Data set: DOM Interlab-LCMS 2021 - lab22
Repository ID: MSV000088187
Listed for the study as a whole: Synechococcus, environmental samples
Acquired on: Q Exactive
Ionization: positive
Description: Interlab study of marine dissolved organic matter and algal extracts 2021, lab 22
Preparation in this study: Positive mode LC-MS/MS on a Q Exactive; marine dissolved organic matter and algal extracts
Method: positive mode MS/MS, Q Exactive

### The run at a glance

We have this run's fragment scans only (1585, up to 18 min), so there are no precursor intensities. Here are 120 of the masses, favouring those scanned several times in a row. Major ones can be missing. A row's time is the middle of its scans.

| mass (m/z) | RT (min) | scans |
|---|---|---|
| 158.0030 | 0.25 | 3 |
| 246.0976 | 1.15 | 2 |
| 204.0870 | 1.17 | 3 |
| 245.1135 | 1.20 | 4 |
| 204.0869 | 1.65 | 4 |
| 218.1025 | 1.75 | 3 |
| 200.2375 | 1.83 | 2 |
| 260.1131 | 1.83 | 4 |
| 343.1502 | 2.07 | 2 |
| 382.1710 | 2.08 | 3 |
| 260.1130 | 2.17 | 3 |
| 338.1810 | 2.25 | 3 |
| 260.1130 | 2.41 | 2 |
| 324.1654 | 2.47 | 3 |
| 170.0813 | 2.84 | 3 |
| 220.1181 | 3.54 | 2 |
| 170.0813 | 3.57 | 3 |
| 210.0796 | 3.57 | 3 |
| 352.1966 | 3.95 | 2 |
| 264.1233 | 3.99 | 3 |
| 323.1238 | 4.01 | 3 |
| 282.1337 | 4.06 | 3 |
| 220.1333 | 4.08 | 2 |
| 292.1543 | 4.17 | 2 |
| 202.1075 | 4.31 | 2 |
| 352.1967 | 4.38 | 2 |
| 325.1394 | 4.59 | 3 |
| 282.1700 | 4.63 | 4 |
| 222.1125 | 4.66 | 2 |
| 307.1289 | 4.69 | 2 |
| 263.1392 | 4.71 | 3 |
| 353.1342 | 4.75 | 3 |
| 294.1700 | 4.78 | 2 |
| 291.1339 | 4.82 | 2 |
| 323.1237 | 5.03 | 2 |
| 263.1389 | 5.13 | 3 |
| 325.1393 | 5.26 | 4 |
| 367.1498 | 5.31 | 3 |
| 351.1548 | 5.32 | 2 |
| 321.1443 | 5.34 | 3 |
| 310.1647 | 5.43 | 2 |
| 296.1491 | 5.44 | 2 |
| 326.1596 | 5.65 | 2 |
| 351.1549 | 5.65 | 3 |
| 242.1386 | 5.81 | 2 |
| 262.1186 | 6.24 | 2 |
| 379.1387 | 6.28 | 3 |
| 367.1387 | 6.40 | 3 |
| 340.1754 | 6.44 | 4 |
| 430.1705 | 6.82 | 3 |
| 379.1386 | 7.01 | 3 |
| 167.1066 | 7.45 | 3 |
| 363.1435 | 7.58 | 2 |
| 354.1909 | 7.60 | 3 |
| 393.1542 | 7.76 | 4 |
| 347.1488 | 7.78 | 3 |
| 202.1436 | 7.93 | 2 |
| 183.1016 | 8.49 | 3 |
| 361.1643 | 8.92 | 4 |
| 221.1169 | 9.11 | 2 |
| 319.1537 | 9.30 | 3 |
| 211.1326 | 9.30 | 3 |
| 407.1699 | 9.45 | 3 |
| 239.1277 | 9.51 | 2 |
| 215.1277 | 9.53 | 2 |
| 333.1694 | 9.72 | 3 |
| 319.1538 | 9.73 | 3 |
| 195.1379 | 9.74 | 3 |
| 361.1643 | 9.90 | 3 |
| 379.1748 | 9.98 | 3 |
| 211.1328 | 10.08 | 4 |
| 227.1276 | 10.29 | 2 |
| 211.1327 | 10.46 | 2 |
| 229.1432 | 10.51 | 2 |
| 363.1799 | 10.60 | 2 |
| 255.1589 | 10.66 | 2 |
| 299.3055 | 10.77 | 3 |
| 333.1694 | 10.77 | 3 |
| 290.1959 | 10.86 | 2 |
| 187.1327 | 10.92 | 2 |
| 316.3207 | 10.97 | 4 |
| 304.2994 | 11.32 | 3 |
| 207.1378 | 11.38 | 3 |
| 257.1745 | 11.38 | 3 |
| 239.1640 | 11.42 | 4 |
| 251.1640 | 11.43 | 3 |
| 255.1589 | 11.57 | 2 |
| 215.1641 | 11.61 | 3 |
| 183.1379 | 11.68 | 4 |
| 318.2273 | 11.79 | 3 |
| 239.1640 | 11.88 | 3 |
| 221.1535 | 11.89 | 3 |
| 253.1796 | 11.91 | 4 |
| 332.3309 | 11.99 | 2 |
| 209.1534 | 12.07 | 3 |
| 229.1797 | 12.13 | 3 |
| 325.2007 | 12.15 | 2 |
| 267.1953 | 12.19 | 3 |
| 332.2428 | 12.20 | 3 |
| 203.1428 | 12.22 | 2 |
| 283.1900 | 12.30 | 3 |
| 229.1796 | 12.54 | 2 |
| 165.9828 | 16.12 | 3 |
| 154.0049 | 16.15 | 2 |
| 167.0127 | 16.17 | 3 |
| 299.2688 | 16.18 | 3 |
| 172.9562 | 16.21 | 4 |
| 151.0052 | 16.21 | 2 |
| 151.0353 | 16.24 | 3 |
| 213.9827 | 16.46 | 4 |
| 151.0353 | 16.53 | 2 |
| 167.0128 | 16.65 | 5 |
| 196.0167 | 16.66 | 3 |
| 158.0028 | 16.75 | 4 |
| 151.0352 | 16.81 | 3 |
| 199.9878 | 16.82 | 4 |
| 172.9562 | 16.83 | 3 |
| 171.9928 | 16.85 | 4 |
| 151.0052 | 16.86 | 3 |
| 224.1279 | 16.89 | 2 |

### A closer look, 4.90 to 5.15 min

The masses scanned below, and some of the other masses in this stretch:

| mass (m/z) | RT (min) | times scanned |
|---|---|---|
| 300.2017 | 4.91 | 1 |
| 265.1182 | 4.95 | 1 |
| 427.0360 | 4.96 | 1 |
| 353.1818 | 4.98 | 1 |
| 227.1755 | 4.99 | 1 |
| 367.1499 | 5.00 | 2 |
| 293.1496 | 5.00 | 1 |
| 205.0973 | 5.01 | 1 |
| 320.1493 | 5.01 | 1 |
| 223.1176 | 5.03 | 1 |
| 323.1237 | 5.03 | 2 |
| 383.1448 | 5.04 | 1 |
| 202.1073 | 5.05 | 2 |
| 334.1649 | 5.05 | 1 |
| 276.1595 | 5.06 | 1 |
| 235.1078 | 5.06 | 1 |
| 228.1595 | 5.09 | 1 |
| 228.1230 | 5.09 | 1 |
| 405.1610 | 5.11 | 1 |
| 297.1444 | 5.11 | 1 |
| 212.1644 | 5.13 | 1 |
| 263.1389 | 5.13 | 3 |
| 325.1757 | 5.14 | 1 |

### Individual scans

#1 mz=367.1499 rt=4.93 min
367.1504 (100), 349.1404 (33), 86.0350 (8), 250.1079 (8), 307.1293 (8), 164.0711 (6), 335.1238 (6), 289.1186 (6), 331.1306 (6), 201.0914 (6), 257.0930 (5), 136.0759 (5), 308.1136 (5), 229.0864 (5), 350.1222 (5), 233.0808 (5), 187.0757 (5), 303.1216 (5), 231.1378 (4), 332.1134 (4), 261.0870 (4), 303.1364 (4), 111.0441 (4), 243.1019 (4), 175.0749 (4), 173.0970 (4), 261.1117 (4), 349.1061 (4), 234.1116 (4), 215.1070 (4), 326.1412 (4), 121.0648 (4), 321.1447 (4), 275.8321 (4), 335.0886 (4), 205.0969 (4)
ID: Fragment formulas: 349.1404 C17H21N2O6+, 307.1293 C15H19N2O5+, 250.1079 C13H16NO4+. C17H23N2O7+; most likely C17H22N2O7 as [M+H]+. No structure assigned.

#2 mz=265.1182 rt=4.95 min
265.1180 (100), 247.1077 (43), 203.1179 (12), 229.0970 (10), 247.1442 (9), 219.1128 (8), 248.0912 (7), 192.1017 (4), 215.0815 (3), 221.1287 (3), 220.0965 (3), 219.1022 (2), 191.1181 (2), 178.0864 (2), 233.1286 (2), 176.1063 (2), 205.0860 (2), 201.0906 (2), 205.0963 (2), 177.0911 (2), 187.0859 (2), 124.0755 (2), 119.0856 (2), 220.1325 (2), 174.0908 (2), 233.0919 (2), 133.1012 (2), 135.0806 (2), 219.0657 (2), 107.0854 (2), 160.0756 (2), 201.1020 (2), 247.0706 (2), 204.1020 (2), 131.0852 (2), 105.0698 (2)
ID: Peaks explained: 247.1077 C13H15N2O3+, 203.1179 C12H15N2O+. The ion is C13H17N2O4+.

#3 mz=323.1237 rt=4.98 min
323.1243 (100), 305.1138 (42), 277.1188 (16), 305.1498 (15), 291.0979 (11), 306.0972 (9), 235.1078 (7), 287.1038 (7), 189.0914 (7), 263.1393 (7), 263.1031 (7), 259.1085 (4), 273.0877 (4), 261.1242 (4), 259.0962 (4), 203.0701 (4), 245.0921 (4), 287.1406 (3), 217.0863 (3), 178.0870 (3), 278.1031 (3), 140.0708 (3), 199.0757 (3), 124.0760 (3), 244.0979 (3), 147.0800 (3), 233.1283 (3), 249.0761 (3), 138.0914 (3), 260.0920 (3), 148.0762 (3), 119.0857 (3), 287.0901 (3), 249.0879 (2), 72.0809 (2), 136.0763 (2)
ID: Assigned product ions: 305.1138 C15H17N2O5+, 277.1188 C14H17N2O4+. The ion is C15H19N2O6+.

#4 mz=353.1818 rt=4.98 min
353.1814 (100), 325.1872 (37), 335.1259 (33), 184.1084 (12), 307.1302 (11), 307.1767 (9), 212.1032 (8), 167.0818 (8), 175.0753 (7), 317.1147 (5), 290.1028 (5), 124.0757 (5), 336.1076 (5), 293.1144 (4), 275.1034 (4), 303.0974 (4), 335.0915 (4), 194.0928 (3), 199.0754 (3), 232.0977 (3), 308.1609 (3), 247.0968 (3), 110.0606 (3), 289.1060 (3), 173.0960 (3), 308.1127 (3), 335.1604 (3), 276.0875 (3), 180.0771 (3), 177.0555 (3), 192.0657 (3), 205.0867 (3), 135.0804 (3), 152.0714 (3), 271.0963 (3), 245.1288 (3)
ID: Neutral losses: CO to 325.1872, CH2O2 to 307.1767. By mass alone: 167.0818 C8H11N2O2+, 135.0804 C9H11O+, 124.0757 C7H10NO+, 110.0606 C6H8NO+.

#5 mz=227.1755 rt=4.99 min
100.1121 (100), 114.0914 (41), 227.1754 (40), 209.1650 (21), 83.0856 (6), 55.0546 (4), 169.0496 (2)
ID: Fragments: 209.1650 C12H21N2O+, 114.0914 C6H12NO+, 100.1121 C6H14N+. The ion is C12H23N2O2+.

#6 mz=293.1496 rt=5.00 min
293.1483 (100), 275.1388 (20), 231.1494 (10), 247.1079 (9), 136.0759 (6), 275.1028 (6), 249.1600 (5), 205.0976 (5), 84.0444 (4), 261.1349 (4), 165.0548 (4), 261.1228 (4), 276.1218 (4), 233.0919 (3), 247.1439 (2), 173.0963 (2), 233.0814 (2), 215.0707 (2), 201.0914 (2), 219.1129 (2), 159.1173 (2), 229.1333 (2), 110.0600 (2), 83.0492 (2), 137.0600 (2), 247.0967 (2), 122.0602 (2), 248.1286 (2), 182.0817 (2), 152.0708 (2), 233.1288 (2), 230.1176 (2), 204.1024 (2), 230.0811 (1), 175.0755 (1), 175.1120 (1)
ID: Peaks explained: 275.1388 C15H19N2O3+, 247.1079 C13H15N2O3+, 231.1494 C14H19N2O+. The ion is C15H21N2O4+.

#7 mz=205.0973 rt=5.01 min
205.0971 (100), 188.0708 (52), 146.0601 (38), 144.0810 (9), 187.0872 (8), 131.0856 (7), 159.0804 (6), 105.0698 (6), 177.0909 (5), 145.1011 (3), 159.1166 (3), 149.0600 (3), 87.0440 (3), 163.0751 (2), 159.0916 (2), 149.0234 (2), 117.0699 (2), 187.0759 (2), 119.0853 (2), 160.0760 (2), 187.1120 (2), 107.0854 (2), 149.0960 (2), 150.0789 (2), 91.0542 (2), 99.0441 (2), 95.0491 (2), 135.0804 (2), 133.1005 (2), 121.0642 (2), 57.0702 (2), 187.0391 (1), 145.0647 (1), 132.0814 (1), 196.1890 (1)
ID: The ion is C11H13N2O2+. Class: Indoles and derivatives.

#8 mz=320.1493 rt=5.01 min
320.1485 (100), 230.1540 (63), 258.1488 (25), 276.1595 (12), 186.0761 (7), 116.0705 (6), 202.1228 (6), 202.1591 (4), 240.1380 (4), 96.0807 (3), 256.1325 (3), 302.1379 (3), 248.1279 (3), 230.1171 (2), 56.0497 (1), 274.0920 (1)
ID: Assigned ions: 258.1488 C16H20NO2+, 230.1540 C15H20NO+. C17H22NO5+; most likely C17H21NO5 as [M+H]+. No structure assigned.

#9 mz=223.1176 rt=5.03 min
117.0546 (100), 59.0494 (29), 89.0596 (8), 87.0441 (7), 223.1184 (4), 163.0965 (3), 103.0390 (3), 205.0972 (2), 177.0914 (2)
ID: Fragments: 117.0546 C5H9O3+, 59.0494 C3H7O+. C9H19O6+; most likely C9H18O6 as [M+H]+. No structure assigned. Class: Carboxylic acids and derivatives.
Structure candidates for C9H18O6 [M+H]+, most likely first: methyl 2-[2-[2-(2-hydroxyethoxy)ethoxy]ethoxy]acetate, COC(=O)COCCOCCOCCO: 0.22 | 2-[2-(2-hydroxyethoxy)ethoxy]ethyl 2-methoxyacetate, COCC(=O)OCCOCCOCCO: 0.12 | not listed: 0.66

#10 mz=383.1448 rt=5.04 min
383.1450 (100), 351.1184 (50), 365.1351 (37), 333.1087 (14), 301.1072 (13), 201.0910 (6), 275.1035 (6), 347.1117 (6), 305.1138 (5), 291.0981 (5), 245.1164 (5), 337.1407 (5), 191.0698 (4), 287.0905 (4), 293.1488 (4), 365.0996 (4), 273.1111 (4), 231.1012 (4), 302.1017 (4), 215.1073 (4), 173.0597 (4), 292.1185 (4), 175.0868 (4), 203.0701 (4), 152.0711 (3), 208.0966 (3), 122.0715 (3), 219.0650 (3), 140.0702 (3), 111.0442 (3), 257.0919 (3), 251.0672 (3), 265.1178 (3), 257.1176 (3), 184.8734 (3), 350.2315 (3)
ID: Peaks explained: 365.1351 C17H21N2O7+, 351.1184 C16H19N2O7+, 333.1087 C16H17N2O6+, 305.1138 C15H17N2O5+, 275.1035 C14H15N2O4+, 201.0910 C13H13O2+. Ion formula probably C17H23N2O8+.

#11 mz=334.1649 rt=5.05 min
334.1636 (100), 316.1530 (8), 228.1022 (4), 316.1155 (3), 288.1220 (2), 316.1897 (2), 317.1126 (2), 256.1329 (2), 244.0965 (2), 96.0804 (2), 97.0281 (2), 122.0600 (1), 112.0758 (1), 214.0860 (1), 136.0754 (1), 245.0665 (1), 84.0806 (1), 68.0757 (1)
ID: Neutral losses: C2H6O to 288.1220. Peaks explained: 288.1220 C16H18NO4+, 228.1022 C14H14NO2+. C18H24NO5+; most likely C18H23NO5 as [M+H]+. No structure assigned.
Structure candidates for C18H23NO5 [M+H]+, most likely first: COC1C(O)CC23CCCN2CCc2cc4c(c(O)c2C13)OCO4 (in silico): 0.07 | COC1(O)CC23CCCN2CCc2cc4c(cc2C3C1O)OCO4: 0.06 | not listed: 0.87

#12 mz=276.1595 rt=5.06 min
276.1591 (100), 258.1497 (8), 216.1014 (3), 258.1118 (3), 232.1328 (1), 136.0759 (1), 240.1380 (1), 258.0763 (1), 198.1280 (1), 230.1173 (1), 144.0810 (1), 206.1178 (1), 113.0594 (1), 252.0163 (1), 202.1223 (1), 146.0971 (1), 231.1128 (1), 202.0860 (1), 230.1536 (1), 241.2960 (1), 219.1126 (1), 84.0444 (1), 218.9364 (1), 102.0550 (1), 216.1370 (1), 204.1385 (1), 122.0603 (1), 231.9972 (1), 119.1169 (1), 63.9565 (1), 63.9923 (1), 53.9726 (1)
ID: Fragment formulas: 258.1497 C16H20NO2+, 216.1014 C13H14NO2+. The ion is C16H22NO3+.

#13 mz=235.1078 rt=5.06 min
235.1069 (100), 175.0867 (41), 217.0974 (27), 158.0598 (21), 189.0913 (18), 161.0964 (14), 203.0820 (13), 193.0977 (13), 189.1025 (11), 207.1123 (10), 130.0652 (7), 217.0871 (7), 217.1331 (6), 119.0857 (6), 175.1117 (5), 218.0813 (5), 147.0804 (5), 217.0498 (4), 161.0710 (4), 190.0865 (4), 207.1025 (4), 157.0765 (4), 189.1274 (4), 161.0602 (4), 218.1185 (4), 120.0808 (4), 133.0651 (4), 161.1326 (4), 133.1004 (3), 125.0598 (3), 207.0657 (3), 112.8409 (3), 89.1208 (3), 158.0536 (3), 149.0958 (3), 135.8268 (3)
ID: Assigned ions: 217.0974 C12H13N2O2+, 175.0867 C10H11N2O+, 158.0598 C10H8NO+. C12H15N2O3+; most likely C12H14N2O3 as [M+H]+. No structure assigned.

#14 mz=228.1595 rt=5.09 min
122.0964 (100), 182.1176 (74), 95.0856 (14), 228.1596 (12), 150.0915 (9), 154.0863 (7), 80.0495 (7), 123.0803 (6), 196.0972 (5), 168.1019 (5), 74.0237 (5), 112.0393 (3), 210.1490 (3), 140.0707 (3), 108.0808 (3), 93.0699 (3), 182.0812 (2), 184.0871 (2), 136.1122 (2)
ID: Fragments: 182.1176 C10H16NO2+, 150.0915 C9H12NO+, 122.0964 C8H12N+, 95.0856 C7H11+. C12H22NO3+; most likely C12H21NO3 as [M+H]+. No structure assigned.

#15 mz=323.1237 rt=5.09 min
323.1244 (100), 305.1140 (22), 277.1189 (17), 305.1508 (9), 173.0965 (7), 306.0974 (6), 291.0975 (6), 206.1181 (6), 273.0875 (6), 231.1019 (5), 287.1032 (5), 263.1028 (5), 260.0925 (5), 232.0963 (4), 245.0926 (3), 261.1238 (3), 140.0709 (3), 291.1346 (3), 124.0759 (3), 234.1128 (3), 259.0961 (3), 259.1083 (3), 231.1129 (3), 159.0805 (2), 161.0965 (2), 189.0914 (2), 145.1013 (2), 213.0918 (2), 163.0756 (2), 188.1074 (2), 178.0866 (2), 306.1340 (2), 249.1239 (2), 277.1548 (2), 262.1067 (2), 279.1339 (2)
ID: Assigned product ions: 305.1140 C15H17N2O5+, 277.1189 C14H17N2O4+. The ion is C15H19N2O6+.

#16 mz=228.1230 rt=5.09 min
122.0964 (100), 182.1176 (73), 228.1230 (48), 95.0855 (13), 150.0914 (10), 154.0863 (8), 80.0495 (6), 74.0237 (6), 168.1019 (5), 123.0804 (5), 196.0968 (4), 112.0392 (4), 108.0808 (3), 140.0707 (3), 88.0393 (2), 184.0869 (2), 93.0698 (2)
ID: Assigned ions: 182.1176 C10H16NO2+, 150.0914 C9H12NO+, 122.0964 C8H12N+, 95.0855 C7H11+. C11H18NO4+; most likely C11H17NO4 as [M+H]+. No structure assigned. Class: Carboxylic acids and derivatives.
Structure candidates for C11H17NO4 [M+H]+, most likely first: C=C(C)C1CNC(C(=O)O)C1CC(=O)OC (in silico): 0.15 | not listed: 0.85

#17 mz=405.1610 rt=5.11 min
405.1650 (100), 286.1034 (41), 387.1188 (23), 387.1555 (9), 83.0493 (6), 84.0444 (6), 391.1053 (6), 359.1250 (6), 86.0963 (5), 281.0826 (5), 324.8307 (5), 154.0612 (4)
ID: By mass alone: 154.0612 C6H8N3O2+, 86.0963 C5H12N+, 84.0444 C4H6NO+, 83.0493 C5H7O+.

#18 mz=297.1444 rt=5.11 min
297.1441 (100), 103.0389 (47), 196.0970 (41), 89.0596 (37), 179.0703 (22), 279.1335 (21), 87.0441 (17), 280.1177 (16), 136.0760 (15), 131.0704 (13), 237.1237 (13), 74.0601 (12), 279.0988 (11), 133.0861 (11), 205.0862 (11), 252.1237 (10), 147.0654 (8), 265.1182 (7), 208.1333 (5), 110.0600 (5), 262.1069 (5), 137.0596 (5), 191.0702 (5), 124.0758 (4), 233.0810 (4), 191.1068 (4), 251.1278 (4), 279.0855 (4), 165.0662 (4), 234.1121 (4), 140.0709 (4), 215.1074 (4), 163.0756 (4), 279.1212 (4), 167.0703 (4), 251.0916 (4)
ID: Assigned ions: 196.0970 C10H14NO3+, 179.0703 C10H11O3+, 103.0389 C4H7O3+, 89.0596 C4H9O2+. C14H21N2O5+; most likely C14H20N2O5 as [M+H]+. No structure assigned.

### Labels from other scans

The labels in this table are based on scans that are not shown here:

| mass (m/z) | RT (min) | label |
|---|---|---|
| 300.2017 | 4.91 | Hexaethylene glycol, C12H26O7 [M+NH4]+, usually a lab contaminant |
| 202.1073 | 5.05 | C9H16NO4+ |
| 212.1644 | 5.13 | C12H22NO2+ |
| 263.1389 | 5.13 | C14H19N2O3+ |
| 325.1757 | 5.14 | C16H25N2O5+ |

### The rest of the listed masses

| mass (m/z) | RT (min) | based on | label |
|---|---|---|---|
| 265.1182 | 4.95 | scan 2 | C13H17N2O4+ |
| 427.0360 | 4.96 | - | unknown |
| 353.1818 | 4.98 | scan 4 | unknown |
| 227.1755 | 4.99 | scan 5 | C12H23N2O2+ |
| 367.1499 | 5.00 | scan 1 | probably C17H22N2O7 [M+H]+ |
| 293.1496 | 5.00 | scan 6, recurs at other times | C15H21N2O4+ (perhaps background, or a peak's tail) |
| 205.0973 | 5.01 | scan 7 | C11H13N2O2+ |
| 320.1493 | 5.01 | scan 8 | probably C17H21NO5 [M+H]+ |
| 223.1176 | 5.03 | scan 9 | probably C9H18O6 [M+H]+ |
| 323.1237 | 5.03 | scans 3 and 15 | C15H19N2O6+ |
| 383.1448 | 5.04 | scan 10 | tentatively C17H23N2O8+ |
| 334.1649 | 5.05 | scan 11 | probably C18H23NO5 [M+H]+ |
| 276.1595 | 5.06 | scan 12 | C16H22NO3+ |
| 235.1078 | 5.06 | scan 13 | probably C12H14N2O3 [M+H]+ |
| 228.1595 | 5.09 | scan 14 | probably C12H21NO3 [M+H]+ |
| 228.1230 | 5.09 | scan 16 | probably C11H17NO4 [M+H]+ |
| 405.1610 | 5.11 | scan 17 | unknown |
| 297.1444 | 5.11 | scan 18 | probably C14H20N2O5 [M+H]+ |